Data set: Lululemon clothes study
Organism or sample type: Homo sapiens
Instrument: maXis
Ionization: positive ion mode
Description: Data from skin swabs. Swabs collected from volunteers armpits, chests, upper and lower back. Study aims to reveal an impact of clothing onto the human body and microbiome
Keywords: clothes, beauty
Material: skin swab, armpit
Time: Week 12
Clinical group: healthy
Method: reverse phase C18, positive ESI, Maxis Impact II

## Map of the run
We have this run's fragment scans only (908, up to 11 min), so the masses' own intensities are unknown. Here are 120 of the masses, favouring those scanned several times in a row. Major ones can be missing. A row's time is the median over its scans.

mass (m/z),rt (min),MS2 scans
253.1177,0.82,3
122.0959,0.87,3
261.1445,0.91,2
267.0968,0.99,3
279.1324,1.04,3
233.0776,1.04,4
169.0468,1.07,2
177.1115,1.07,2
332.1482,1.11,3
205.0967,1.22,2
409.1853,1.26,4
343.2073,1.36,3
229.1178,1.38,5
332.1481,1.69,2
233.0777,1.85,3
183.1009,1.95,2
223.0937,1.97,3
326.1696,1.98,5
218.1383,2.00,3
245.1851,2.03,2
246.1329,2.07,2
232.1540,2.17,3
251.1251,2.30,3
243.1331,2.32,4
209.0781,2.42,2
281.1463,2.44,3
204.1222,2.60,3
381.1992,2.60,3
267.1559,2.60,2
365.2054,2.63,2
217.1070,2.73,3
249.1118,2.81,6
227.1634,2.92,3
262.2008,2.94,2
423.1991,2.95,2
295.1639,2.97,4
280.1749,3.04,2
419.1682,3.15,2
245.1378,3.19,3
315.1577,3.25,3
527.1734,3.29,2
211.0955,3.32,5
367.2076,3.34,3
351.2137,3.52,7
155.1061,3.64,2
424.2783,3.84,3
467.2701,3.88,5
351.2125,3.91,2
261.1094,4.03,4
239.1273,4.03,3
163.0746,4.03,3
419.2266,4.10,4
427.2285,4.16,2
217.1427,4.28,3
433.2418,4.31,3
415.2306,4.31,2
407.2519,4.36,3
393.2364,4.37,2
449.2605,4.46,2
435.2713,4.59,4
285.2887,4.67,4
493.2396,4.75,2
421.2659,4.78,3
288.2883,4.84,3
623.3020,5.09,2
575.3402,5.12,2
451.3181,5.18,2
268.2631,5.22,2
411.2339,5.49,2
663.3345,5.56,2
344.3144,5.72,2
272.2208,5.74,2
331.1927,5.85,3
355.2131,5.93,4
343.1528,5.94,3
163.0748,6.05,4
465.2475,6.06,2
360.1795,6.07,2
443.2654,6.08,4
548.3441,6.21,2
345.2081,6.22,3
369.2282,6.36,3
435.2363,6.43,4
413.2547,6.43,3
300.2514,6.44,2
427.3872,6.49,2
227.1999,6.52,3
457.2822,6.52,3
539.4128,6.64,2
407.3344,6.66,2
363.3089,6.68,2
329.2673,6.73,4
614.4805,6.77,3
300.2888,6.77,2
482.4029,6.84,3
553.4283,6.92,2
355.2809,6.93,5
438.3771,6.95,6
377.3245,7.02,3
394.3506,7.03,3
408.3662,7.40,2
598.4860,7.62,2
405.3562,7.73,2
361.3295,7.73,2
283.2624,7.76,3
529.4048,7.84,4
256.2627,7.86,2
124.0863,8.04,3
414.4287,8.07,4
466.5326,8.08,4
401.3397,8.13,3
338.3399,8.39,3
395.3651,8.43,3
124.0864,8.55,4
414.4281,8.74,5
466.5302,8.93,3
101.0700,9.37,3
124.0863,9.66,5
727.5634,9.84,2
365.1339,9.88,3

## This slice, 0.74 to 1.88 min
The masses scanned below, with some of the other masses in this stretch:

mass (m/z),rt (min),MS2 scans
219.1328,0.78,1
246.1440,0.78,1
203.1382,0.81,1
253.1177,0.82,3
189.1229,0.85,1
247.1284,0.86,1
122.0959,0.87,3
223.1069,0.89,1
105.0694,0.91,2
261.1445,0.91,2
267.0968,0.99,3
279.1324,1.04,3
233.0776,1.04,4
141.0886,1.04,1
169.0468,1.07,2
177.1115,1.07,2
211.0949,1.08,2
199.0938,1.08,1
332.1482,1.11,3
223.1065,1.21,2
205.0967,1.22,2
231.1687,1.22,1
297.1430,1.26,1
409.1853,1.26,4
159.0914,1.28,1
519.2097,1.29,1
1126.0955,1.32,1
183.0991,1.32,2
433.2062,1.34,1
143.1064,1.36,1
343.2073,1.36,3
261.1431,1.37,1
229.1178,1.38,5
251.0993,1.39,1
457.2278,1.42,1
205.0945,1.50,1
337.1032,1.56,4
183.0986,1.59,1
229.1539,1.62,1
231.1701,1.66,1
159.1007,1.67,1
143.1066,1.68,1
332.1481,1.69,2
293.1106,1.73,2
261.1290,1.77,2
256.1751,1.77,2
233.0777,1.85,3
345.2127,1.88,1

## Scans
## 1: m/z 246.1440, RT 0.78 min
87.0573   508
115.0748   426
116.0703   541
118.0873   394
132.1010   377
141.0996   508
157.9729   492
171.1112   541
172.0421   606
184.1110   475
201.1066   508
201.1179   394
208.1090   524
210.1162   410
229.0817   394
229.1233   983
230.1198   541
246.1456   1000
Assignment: Tentative composition C10H20N3O4+. A better scan would help confirm this.

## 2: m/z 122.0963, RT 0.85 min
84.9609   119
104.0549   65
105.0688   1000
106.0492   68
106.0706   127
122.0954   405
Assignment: Ion formula C8H12N+; adduct and structure open. Confidence 0.99. Class: Benzene and substituted derivatives.
Peak formulas, by exact mass:
  122.0954 C8H12N+ precursor
  105.0688 C8H9+ loss of NH3

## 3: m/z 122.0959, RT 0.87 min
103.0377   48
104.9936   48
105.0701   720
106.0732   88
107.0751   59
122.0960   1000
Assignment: Ion formula C8H12N+; adduct and structure open. Confidence 1.00. Class: Benzene and substituted derivatives.
Peak formulas, by exact mass:
  122.0960 C8H12N+ precursor
  105.0701 C8H9+ loss of NH3

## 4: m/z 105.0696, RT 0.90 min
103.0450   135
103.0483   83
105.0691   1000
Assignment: Tentative composition C8H9+. Another ion of the same compound would help confirm this.

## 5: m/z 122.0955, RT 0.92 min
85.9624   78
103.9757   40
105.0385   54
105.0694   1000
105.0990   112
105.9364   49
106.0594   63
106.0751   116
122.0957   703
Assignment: Ion formula C8H12N+; adduct and structure open. A better scan would help confirm this. Confidence 0.97.
Peak formulas, by exact mass:
  122.0957 C8H12N+ precursor
  105.0694 C8H9+ loss of NH3

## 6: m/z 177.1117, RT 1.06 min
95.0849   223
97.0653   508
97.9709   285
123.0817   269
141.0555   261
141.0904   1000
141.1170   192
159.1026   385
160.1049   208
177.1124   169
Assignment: Ion C8H17O4+, likely [M+H]+ of C8H16O4; structure open. Confidence 0.94.
Candidates for C8H16O4 [M+H]+, with the chance of each:
  CC(O)C1(O)CCC(O)OC1C (in silico): 0.08
  2,3-Dihydropyrenophorolic acid, CC(O)CCC(O)CCC(=O)O: 0.04
  not listed: 0.88
Peak formulas, by exact mass:
  177.1124 C8H17O4+ precursor
  159.1026 C8H15O3+ loss of H2O
  141.0904 C8H13O2+ loss of 2 H2O
  123.0817 C8H11O+ loss of 3 H2O
  97.0653 C6H9O+
  95.0849 C7H11+

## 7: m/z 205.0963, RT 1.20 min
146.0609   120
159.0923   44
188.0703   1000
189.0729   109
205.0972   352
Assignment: Putatively Tryptophan (C11H12N2O2, [M+H]+): NC(Cc1c[nH]c2ccccc12)C(=O)O Could also be O=C(O)CNCc1c[nH]c2ccccc12.
Peak formulas, by exact mass:
  205.0972 C11H13N2O2+ precursor
  188.0703 C11H10NO2+ loss of NH3
  159.0923 C10H11N2+ loss of CH2O2
  146.0609 C9H8NO+ loss of C2H5NO

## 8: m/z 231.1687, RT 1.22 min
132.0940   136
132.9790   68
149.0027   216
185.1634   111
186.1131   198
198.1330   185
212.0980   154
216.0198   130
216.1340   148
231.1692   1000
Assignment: Ion formula C11H23N2O3+; adduct and structure open. A better scan would help confirm this.

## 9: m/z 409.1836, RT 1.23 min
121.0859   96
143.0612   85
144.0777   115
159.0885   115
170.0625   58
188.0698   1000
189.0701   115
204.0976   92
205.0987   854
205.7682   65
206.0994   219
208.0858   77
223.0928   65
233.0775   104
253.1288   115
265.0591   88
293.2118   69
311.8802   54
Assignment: Comes out with scan 7, and together they fit one molecule, C11H12N2O2, as [M+H]+ there and [2M+H]+ here. So this ion is probably C22H25N4O4+.
Peak formulas, by exact mass:
  265.0591 C15H9N2O3+
  253.1288 C11H17N4O3+
  208.0858 C13H10N3+
  205.0987 C11H13N2O2+
  204.0976 C7H14N3O4+
  189.0701 C15H9+
  188.0698 C11H10NO2+
  159.0885 C5H11N4O2+
  144.0777 C5H10N3O2+
  143.0612 C9H7N2+
  121.0859 C5H13O3+

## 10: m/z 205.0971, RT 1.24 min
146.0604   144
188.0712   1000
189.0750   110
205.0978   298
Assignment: Ion formula C11H13N2O2+; adduct and structure open. Confidence 1.00. Class: Indoles and derivatives.
Peak formulas, by exact mass:
  205.0978 C11H13N2O2+ precursor
  188.0712 C11H10NO2+ loss of NH3
  146.0604 C9H8NO+ loss of C2H5NO

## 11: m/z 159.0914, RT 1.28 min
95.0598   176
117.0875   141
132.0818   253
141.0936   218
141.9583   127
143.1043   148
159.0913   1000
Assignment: Tentative composition C10H11N2+.

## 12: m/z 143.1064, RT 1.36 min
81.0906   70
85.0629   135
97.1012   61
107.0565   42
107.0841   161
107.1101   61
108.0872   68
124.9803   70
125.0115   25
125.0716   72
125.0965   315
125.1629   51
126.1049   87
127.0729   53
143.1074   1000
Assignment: Ion C8H15O2+, likely [M+H]+ of C8H14O2; structure open. Confidence 0.97.
Candidates for C8H14O2 [M+H]+, with the chance of each:
  4,6-dimethyloxepan-2-one, CC1COC(=O)CC(C)C1: 0.35
  6,7-dimethyloxepan-2-one, CC1CCCC(=O)OC1C: 0.08
  gamma-Octanolactone, CCCCC1CCC(=O)O1: 0.08
  not listed: 0.49
Peak formulas, by exact mass:
  143.1074 C8H15O2+ precursor
  125.0965 C8H13O+ loss of H2O
  107.0841 C8H11+ loss of 2 H2O
  97.1012 C7H13+ loss of CH2O2

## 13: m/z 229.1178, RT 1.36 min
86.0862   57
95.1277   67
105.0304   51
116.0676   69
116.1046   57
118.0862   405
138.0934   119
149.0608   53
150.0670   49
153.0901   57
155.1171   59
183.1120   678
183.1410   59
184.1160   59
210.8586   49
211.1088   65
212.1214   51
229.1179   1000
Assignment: Ion C10H17N2O4+, likely [M+H]+ of C10H16N2O4; structure open. Confidence 0.97. Class: Carboxylic acids and derivatives.
Candidates for C10H16N2O4 [M+H]+, with the chance of each:
  Pyroglutamylvaline, CC(C)C(NC(=O)C1CCC(=O)N1)C(=O)O: 0.43
  not listed: 0.57
Peak formulas, by exact mass:
  229.1179 C10H17N2O4+ precursor
  211.1088 C10H15N2O3+ loss of H2O
  183.1120 C9H15N2O2+ loss of CH2O2
  155.1171 C8H15N2O+ loss of C2H2O3
  153.0901 C9H13O2+ loss of CH4N2O2
  149.0608 C9H9O2+
  118.0862 C5H12NO2+
  105.0304 C2H5N2O3+

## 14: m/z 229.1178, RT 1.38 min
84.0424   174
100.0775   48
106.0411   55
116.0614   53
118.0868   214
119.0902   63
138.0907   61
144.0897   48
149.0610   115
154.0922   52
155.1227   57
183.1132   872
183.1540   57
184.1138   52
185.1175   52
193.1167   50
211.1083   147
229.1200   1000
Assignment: Ion formula C10H17N2O4+; adduct and structure open. Confidence 0.98. Class: Carboxylic acids and derivatives.
Peak formulas, by exact mass:
  229.1200 C10H17N2O4+ precursor
  211.1083 C10H15N2O3+ loss of H2O
  183.1132 C9H15N2O2+ loss of CH2O2
  149.0610 C9H9O2+
  138.0907 C8H12NO+ loss of C2H5NO3
  118.0868 C5H12NO2+
  100.0775 C5H10NO+

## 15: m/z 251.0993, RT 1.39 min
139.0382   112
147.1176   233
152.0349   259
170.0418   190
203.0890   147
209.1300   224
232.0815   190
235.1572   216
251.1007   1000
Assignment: Elutes with scan 13, and together they fit one molecule, C10H16N2O4, as [M+H]+ there and [M+Na]+ here. Likely Pyroglutamylvaline, CC(C)C(NC(=O)C1CCC(=O)N1)C(=O)O or a close isomer (C10H16N2O4, [M+Na]+).

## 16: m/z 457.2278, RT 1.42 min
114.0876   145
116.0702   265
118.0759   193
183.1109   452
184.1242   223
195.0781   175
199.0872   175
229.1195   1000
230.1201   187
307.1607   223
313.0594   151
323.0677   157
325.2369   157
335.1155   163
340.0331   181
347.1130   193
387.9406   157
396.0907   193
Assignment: Appears at about the same time as scan 15, and the two masses fit one molecule, C10H16N2O4, as [M+Na]+ there and [2M+H]+ here. The ion is then C20H33N4O8+.
Peak formulas, by exact mass:
  335.1155 C17H19O7+
  307.1607 C11H23N4O6+
  229.1195 C10H17N2O4+
  199.0872 C12H11N2O+
  195.0781 C9H11N2O3+
  116.0702 C5H10NO2+

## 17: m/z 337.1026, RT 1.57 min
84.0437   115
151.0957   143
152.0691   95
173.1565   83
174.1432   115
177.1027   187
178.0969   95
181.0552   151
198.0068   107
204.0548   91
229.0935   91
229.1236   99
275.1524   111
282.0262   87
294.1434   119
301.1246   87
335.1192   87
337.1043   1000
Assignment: Tentative composition C18H18NaO5+. Another ion of the same compound would help confirm this.

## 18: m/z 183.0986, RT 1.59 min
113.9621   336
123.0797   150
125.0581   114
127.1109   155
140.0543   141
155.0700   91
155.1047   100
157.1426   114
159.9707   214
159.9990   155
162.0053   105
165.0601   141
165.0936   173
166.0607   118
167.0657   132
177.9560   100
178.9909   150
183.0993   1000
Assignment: Tentative composition C8H16NaO3+. A better scan would help confirm this. Some main peaks are unassigned, so the spectrum may be mixed.

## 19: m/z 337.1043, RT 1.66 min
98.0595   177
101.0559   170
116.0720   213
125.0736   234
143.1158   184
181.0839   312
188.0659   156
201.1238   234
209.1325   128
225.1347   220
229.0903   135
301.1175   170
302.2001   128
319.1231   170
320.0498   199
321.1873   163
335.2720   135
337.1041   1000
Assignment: Tentative composition C18H18NaO5+. Another ion of the same compound would help confirm this. Some main peaks are unassigned, so the spectrum may be mixed.

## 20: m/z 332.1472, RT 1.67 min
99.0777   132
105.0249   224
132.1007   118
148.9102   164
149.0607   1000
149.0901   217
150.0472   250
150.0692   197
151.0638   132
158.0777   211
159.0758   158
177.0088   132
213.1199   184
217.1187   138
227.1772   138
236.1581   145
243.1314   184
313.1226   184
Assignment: Tentative composition C18H22NO5+. A better scan would help confirm this. Some main peaks are unassigned, so the spectrum may be mixed.

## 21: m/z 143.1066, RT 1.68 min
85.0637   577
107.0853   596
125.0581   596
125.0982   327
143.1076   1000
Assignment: Ion C8H15O2+, likely [M+H]+ of C8H14O2; structure open. Confidence 0.86.
Candidates for C8H14O2 [M+H]+, with the chance of each:
  gamma-Octanolactone, CCCCC1CCC(=O)O1: 0.34
  6-oxabicyclo[3.2.2]nonan-4-ol, OC1CCC2CCC1OC2: 0.08
  2,5-dimethylcyclohex-4-ene-1,3-diol, CC1=CC(O)C(C)C(O)C1: 0.06
  not listed: 0.52
Peak formulas, by exact mass:
  143.1076 C8H15O2+ precursor
  107.0853 C8H11+ loss of 2 H2O
  85.0637 C5H9O+ loss of C3H6O

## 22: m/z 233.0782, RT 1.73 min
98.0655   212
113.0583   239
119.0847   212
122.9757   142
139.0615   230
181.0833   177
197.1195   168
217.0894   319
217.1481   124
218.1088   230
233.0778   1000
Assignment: Tentative composition C11H14NaO4+. Another ion of the same compound would help confirm this.

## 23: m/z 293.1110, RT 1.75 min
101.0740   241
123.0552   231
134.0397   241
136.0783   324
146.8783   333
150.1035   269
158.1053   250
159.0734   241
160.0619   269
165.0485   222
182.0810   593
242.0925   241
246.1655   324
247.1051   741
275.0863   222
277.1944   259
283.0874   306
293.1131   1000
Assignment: Precursor loses CH2O2 to 247.1051.

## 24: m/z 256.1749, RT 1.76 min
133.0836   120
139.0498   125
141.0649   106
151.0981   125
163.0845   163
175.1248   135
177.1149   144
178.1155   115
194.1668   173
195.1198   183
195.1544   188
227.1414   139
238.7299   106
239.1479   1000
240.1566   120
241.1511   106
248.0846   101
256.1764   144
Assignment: Tentative formulas, best first: C14H26NOS+ 0.08. Precursor loses NH3 to 239.1479.

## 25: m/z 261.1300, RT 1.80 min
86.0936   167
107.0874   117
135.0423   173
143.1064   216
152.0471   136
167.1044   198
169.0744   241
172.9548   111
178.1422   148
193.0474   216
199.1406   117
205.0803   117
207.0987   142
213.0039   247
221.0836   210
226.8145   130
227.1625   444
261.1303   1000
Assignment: Precursor loses 3 H2O to 207.0987. By mass alone: 107.0874 C8H11+.

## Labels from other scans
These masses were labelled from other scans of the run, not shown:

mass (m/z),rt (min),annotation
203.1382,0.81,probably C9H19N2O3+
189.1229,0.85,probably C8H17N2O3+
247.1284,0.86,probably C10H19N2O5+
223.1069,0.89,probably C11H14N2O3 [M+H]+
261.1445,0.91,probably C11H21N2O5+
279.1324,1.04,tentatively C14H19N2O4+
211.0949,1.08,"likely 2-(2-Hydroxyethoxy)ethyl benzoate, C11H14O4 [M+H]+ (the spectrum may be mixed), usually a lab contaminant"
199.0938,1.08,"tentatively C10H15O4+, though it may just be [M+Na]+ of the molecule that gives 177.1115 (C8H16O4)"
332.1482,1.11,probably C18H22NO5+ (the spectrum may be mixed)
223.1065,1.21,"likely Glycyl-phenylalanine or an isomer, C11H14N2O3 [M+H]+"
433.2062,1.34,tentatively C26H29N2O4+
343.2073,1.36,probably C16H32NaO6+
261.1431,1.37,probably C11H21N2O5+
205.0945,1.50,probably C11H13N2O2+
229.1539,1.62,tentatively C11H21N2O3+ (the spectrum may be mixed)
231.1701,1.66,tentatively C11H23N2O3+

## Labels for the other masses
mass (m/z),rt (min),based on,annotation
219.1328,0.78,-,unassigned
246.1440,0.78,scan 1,tentatively C10H20N3O4+
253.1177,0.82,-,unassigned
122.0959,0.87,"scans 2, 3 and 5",C8H12N+
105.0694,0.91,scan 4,tentatively C8H9+
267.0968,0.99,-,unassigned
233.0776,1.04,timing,"probably [M+Na]+ of the molecule that gives 211.0949 (likely 2-(2-Hydroxyethoxy)ethyl benzoate), usually a lab contaminant"
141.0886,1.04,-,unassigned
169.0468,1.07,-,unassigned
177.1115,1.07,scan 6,probably C8H16O4 [M+H]+
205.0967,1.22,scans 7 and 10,"putatively Tryptophan or an isomer, C11H12N2O2 [M+H]+"
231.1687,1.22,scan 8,probably C11H23N2O3+
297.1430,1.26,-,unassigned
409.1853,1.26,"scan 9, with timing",probably [2M+H]+ of the molecule that gives 205.0967 (putatively Tryptophan or an isomer)
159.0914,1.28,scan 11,tentatively C10H11N2+
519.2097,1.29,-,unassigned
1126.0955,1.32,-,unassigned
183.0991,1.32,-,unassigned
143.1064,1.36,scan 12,probably C8H14O2 [M+H]+
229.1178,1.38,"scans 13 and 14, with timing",probably [M+H]+ of the molecule that gives 251.0993 (likely Pyroglutamylvaline or an isomer)
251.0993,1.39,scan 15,"likely Pyroglutamylvaline or an isomer, C10H16N2O4 [M+Na]+"
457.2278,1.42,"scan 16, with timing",probably [2M+H]+ of the molecule that gives 251.0993 (likely Pyroglutamylvaline or an isomer)
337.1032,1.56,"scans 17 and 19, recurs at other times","tentatively C18H18NaO5+ (perhaps background, or a peak's tail)"
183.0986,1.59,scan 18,tentatively C8H16NaO3+ (the spectrum may be mixed)
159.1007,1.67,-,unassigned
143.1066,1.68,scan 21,probably C8H14O2 [M+H]+
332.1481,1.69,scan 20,tentatively C18H22NO5+ (the spectrum may be mixed)
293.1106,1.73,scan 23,unassigned
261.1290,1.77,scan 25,unassigned
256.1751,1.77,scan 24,unassigned
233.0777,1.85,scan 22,tentatively C11H14NaO4+
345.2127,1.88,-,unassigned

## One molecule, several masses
- At 1.08 min, 2 masses probably come from one molecule, likely 2-(2-Hydroxyethoxy)ethyl benzoate (C11H14O4), usually a lab contaminant: 211.0949 [M+H]+ and 233.0776 [M+Na]+.
- At 1.22 min, 2 masses probably come from one molecule, putatively Tryptophan or an isomer (C11H12N2O2): 205.0967 [M+H]+ and 409.1853 [2M+H]+.
- At 1.39 min, 3 masses probably come from one molecule, likely Pyroglutamylvaline or an isomer (C10H16N2O4): 251.0993 [M+Na]+, 229.1178 [M+H]+ and 457.2278 [2M+H]+.